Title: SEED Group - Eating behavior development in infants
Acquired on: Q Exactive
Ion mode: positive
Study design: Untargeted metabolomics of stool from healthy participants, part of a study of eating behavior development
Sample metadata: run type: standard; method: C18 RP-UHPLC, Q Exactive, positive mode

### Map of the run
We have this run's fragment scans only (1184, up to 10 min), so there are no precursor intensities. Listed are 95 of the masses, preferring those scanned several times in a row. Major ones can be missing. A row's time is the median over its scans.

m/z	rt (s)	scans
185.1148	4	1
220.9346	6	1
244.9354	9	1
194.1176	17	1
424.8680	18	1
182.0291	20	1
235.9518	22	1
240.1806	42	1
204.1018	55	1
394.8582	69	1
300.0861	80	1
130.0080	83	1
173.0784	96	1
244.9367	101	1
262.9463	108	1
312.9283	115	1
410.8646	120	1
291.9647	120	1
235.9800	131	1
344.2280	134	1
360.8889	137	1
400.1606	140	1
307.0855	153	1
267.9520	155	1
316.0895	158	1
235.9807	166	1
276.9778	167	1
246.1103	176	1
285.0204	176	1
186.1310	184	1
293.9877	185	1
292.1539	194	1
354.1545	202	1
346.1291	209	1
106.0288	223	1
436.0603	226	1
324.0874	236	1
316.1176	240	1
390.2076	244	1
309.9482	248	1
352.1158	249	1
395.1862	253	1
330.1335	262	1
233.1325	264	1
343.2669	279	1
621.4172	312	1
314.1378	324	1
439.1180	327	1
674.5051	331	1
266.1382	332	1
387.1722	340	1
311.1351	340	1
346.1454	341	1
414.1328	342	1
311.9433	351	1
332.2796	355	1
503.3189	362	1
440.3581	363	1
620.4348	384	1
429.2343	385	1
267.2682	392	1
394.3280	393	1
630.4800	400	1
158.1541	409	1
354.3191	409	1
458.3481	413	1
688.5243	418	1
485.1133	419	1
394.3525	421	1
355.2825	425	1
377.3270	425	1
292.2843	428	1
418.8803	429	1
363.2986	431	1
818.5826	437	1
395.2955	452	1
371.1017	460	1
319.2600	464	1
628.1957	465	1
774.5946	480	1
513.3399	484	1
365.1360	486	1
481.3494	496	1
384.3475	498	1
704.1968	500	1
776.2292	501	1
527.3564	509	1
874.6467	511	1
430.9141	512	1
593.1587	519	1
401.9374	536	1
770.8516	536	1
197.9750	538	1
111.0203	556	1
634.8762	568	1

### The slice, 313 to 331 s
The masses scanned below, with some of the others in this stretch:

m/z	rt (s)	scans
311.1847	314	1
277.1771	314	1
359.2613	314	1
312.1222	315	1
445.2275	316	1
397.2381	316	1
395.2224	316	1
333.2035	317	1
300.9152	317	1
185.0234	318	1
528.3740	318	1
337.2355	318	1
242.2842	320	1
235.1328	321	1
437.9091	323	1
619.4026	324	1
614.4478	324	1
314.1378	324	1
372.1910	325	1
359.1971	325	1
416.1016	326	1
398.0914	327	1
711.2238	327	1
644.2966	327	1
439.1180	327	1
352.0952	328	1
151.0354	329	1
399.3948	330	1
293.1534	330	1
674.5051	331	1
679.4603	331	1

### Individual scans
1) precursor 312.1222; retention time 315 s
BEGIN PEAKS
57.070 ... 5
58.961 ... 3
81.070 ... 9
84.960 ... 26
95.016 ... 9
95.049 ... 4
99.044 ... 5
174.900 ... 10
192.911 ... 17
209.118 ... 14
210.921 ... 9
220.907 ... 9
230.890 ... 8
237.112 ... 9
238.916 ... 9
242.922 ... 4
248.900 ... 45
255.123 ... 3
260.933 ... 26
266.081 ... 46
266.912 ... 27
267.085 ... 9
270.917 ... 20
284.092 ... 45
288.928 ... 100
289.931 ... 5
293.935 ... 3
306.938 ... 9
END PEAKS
Ion formula C18H18NO4+; adduct and structure open. Some main peaks are unassigned, so the spectrum may be mixed.

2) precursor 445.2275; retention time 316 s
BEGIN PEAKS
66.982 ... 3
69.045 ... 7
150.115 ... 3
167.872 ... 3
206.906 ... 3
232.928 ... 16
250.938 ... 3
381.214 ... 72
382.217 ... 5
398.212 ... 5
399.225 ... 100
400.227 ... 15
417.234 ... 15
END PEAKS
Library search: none. No formula scored well. Neutral losses: CO to 417.234, CH2O2 to 399.225, CH2O2 + H2O to 381.214. Low-mass fragments fit 69.045 C3H5N2+.

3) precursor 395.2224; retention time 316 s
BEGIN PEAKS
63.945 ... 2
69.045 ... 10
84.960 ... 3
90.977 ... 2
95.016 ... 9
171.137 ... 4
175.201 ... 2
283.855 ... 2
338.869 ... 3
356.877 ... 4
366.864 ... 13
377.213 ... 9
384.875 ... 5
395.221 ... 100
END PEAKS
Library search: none. No formula scored well. Neutral losses: H2O to 377.213. Low-mass fragments fit 69.045 C3H5N2+.

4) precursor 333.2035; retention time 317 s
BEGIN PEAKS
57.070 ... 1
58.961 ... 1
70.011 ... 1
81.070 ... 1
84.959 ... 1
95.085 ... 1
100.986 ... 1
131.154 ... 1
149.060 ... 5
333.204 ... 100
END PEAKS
Ion formula probably C20H29O4+. This scan alone may not settle the call.
Peaks: 333.204 = C20H29O4+ precursor; 149.060 = C9H9O2+; 100.986 = C3HO4+; 95.085 = C7H11+; 81.070 = C6H9+; 57.070 = C4H9+

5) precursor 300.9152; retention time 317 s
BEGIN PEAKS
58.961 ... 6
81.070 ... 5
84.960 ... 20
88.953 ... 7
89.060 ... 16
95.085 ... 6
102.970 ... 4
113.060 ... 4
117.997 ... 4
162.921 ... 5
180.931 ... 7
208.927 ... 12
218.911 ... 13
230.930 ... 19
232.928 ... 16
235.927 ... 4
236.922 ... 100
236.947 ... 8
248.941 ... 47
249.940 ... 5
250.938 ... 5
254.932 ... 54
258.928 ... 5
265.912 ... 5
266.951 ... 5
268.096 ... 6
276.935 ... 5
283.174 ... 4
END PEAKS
Reads as inorganic or metal-containing ion.

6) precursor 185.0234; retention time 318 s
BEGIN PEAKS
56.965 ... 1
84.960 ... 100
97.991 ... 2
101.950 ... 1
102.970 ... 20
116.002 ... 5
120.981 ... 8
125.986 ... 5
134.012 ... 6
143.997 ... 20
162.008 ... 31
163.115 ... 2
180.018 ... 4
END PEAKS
Likely calcium adduct ion: CaC5H9N2O3+.

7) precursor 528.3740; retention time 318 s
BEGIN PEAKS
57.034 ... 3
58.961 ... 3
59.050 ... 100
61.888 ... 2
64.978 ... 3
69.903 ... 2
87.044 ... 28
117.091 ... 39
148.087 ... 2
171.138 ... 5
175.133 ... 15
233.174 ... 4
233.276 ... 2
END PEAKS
C25H54NO10+; most likely C25H50O10 as [M+NH4]+. No structure assigned. Likely class: Organooxygen compounds.
Peaks: 175.133 = C9H19O3+; 171.138 = C10H19O2+; 117.091 = C6H13O2+; 87.044 = C4H7O2+; 59.050 = C3H7O+

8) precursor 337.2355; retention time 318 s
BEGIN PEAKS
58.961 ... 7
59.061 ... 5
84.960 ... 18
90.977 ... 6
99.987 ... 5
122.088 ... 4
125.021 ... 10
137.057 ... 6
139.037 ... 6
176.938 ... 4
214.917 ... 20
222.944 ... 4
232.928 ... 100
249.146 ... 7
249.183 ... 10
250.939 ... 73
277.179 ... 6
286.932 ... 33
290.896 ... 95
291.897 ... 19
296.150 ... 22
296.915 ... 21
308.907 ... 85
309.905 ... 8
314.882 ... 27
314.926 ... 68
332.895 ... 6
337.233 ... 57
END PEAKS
Ion formula probably C18H34NaO4+. This scan alone may not settle the call. Some main peaks are unassigned, so the spectrum may be mixed.

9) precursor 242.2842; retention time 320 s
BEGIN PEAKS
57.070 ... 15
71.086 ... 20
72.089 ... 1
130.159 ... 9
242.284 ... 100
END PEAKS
Ion formula C16H36N+; adduct and structure open.
Peaks: 242.284 = C16H36N+ precursor; 130.159 = C8H20N+; 71.086 = C5H11+; 57.070 = C4H9+

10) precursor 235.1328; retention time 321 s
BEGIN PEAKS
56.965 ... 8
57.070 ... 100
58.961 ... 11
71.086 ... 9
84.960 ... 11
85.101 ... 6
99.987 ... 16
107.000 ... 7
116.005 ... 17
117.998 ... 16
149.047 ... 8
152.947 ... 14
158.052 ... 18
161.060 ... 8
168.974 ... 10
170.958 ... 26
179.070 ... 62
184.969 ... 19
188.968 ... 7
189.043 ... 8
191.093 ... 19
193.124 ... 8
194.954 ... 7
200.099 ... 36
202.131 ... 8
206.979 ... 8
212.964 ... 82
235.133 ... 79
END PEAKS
C14H19O3+; most likely C14H18O3 as [M+H]+. No structure assigned.

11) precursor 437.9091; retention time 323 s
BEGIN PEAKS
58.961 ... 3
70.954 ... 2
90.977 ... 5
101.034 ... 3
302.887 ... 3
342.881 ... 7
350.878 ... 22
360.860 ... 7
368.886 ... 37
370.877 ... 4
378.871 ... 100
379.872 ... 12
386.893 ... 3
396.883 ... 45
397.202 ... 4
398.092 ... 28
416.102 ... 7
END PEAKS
Reads as inorganic or metal-containing ion.

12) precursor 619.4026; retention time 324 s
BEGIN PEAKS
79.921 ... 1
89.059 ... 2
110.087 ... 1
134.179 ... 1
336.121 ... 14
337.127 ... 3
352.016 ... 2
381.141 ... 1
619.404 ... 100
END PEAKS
Ion formula C30H60NaO11+; adduct and structure open. This ion alone may not settle the call.

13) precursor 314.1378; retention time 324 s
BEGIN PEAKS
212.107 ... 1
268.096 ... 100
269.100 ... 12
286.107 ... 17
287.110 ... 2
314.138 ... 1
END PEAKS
Likely Coumarin 314, CCOC(=O)c1cc2cc3c4c(c2oc1=O)CCCN4CCC3 or a close isomer (C18H19NO4, [M+H]+).
Peaks: 314.138 = C18H20NO4+ precursor; 286.107 = C16H16NO4+ loss of C2H4; 268.096 = C16H14NO3+ loss of C2H6O
Possible structures for C18H19NO4 [M+H]+ (probability): Coumarin 314, CCOC(=O)c1cc2cc3c4c(c2oc1=O)CCCN4CCC3 47%; other 53%

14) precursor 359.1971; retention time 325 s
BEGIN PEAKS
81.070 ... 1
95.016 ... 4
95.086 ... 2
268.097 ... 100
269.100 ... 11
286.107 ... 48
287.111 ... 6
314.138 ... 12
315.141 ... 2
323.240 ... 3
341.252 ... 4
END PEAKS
Ion formula probably C20H27N2O4+. Some main peaks are unassigned, so the spectrum may be mixed.

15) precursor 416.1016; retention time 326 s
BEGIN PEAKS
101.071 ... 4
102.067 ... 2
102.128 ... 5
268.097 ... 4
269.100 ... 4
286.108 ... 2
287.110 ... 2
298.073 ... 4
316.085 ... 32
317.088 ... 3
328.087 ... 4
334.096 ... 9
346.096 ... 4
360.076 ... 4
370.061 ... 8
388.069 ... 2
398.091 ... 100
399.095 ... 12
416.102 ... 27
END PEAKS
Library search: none. No formula scored well. Neutral losses: H2O to 398.091. Low-mass fragments fit 102.128 C6H16N+.

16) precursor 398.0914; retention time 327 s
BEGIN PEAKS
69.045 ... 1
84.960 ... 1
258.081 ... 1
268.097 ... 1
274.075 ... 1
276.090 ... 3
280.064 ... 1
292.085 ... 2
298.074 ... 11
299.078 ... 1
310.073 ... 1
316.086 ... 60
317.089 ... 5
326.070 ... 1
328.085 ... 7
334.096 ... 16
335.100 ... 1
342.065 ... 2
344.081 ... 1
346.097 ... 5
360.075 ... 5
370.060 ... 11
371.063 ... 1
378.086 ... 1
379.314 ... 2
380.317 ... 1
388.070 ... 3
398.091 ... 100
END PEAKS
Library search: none. Formula candidates: C17H20NO8S+, score 0.28. Neutral losses: C2H4 to 370.060.

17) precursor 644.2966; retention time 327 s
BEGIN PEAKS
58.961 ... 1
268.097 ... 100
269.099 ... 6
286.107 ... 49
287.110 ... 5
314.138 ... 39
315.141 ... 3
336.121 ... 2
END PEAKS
Appears at about the same time as scan 13, and together they fit one molecule, C18H19NO4, as [M+H]+ there and [2M+NH4]+ here. [2M+NH4]+ of C18H19NO4, probably Coumarin 314, CCOC(=O)c1cc2cc3c4c(c2oc1=O)CCCN4CCC3. Likely class: Coumarins and derivatives. This ion alone may not settle the call.
Peaks: 314.138 = C18H20NO4+; 286.107 = C16H16NO4+; 268.097 = C16H14NO3+

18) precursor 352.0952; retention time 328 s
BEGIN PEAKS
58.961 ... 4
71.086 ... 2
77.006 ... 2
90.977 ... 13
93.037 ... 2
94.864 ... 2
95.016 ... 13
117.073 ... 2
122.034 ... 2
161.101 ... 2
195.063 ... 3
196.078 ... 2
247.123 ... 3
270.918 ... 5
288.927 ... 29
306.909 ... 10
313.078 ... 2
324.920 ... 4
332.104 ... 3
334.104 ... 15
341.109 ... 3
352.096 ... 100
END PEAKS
Comes out with scan 13, and together they fit one molecule, C18H19NO4, as [M+H]+ there and [M+K]+ here. The ion is then C18H19KNO4+.

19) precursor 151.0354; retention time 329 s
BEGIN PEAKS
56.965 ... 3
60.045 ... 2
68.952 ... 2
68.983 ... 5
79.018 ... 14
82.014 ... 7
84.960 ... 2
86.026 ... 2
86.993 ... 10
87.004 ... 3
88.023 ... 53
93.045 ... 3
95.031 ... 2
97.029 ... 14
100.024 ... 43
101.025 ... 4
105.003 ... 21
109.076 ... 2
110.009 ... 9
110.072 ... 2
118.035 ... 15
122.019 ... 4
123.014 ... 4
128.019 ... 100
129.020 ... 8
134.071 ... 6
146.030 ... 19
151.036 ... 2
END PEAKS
Likely magnesium adduct ion: MgC5H7N2O2+. This scan alone may not settle the call.

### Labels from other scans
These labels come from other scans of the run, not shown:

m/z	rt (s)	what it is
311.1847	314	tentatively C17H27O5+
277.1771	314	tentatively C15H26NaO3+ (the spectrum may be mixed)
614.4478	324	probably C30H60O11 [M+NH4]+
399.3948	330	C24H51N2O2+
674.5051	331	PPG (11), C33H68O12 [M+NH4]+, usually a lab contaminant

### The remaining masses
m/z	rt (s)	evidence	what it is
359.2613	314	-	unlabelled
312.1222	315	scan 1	probably C18H18NO4+ (the spectrum may be mixed)
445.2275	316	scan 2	unlabelled
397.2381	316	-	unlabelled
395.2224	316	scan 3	unlabelled
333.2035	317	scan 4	tentatively C20H29O4+
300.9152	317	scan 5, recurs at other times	probably an inorganic or metal-containing ion (perhaps background, or a peak's tail)
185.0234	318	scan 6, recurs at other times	probably a calcium adduct ion (perhaps background, or a peak's tail)
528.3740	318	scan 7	probably C25H50O10 [M+NH4]+
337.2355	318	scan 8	tentatively C18H34NaO4+ (the spectrum may be mixed)
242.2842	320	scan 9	C16H36N+
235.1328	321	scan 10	probably C14H18O3 [M+H]+
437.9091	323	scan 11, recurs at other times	probably an inorganic or metal-containing ion (perhaps background, or a peak's tail)
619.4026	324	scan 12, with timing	probably [M+Na]+ of the molecule that gives 614.4478 (C30H60O11)
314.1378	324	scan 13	likely Coumarin 314 or an isomer, C18H19NO4 [M+H]+, usually a lab contaminant
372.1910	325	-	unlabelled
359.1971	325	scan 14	tentatively C20H27N2O4+ (the spectrum may be mixed)
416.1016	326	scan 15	unlabelled
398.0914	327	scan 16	unlabelled
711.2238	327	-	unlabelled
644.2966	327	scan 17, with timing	probably [2M+NH4]+ of the molecule that gives 314.1378 (likely Coumarin 314 or an isomer), usually a lab contaminant
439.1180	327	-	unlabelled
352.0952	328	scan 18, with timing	probably [M+K]+ of the molecule that gives 314.1378 (likely Coumarin 314 or an isomer), usually a lab contaminant
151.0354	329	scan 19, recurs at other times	probably a magnesium adduct ion (perhaps background, or a peak's tail)
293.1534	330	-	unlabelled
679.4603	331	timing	probably [M+Na]+ of the molecule that gives 674.5051 (PPG (11)), usually a lab contaminant

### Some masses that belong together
- At 324 s, 2 masses probably come from one molecule, C30H60O11: 614.4478 [M+NH4]+ and 619.4026 [M+Na]+.
- At 324 s, 3 masses probably come from one molecule, likely Coumarin 314 or an isomer (C18H19NO4), usually a lab contaminant: 314.1378 [M+H]+, 352.0952 [M+K]+ and 644.2966 [2M+NH4]+.
- At 331 s, 2 masses probably come from one molecule, PPG (11) (C33H68O12), usually a lab contaminant: 674.5051 [M+NH4]+ and 679.4603 [M+Na]+.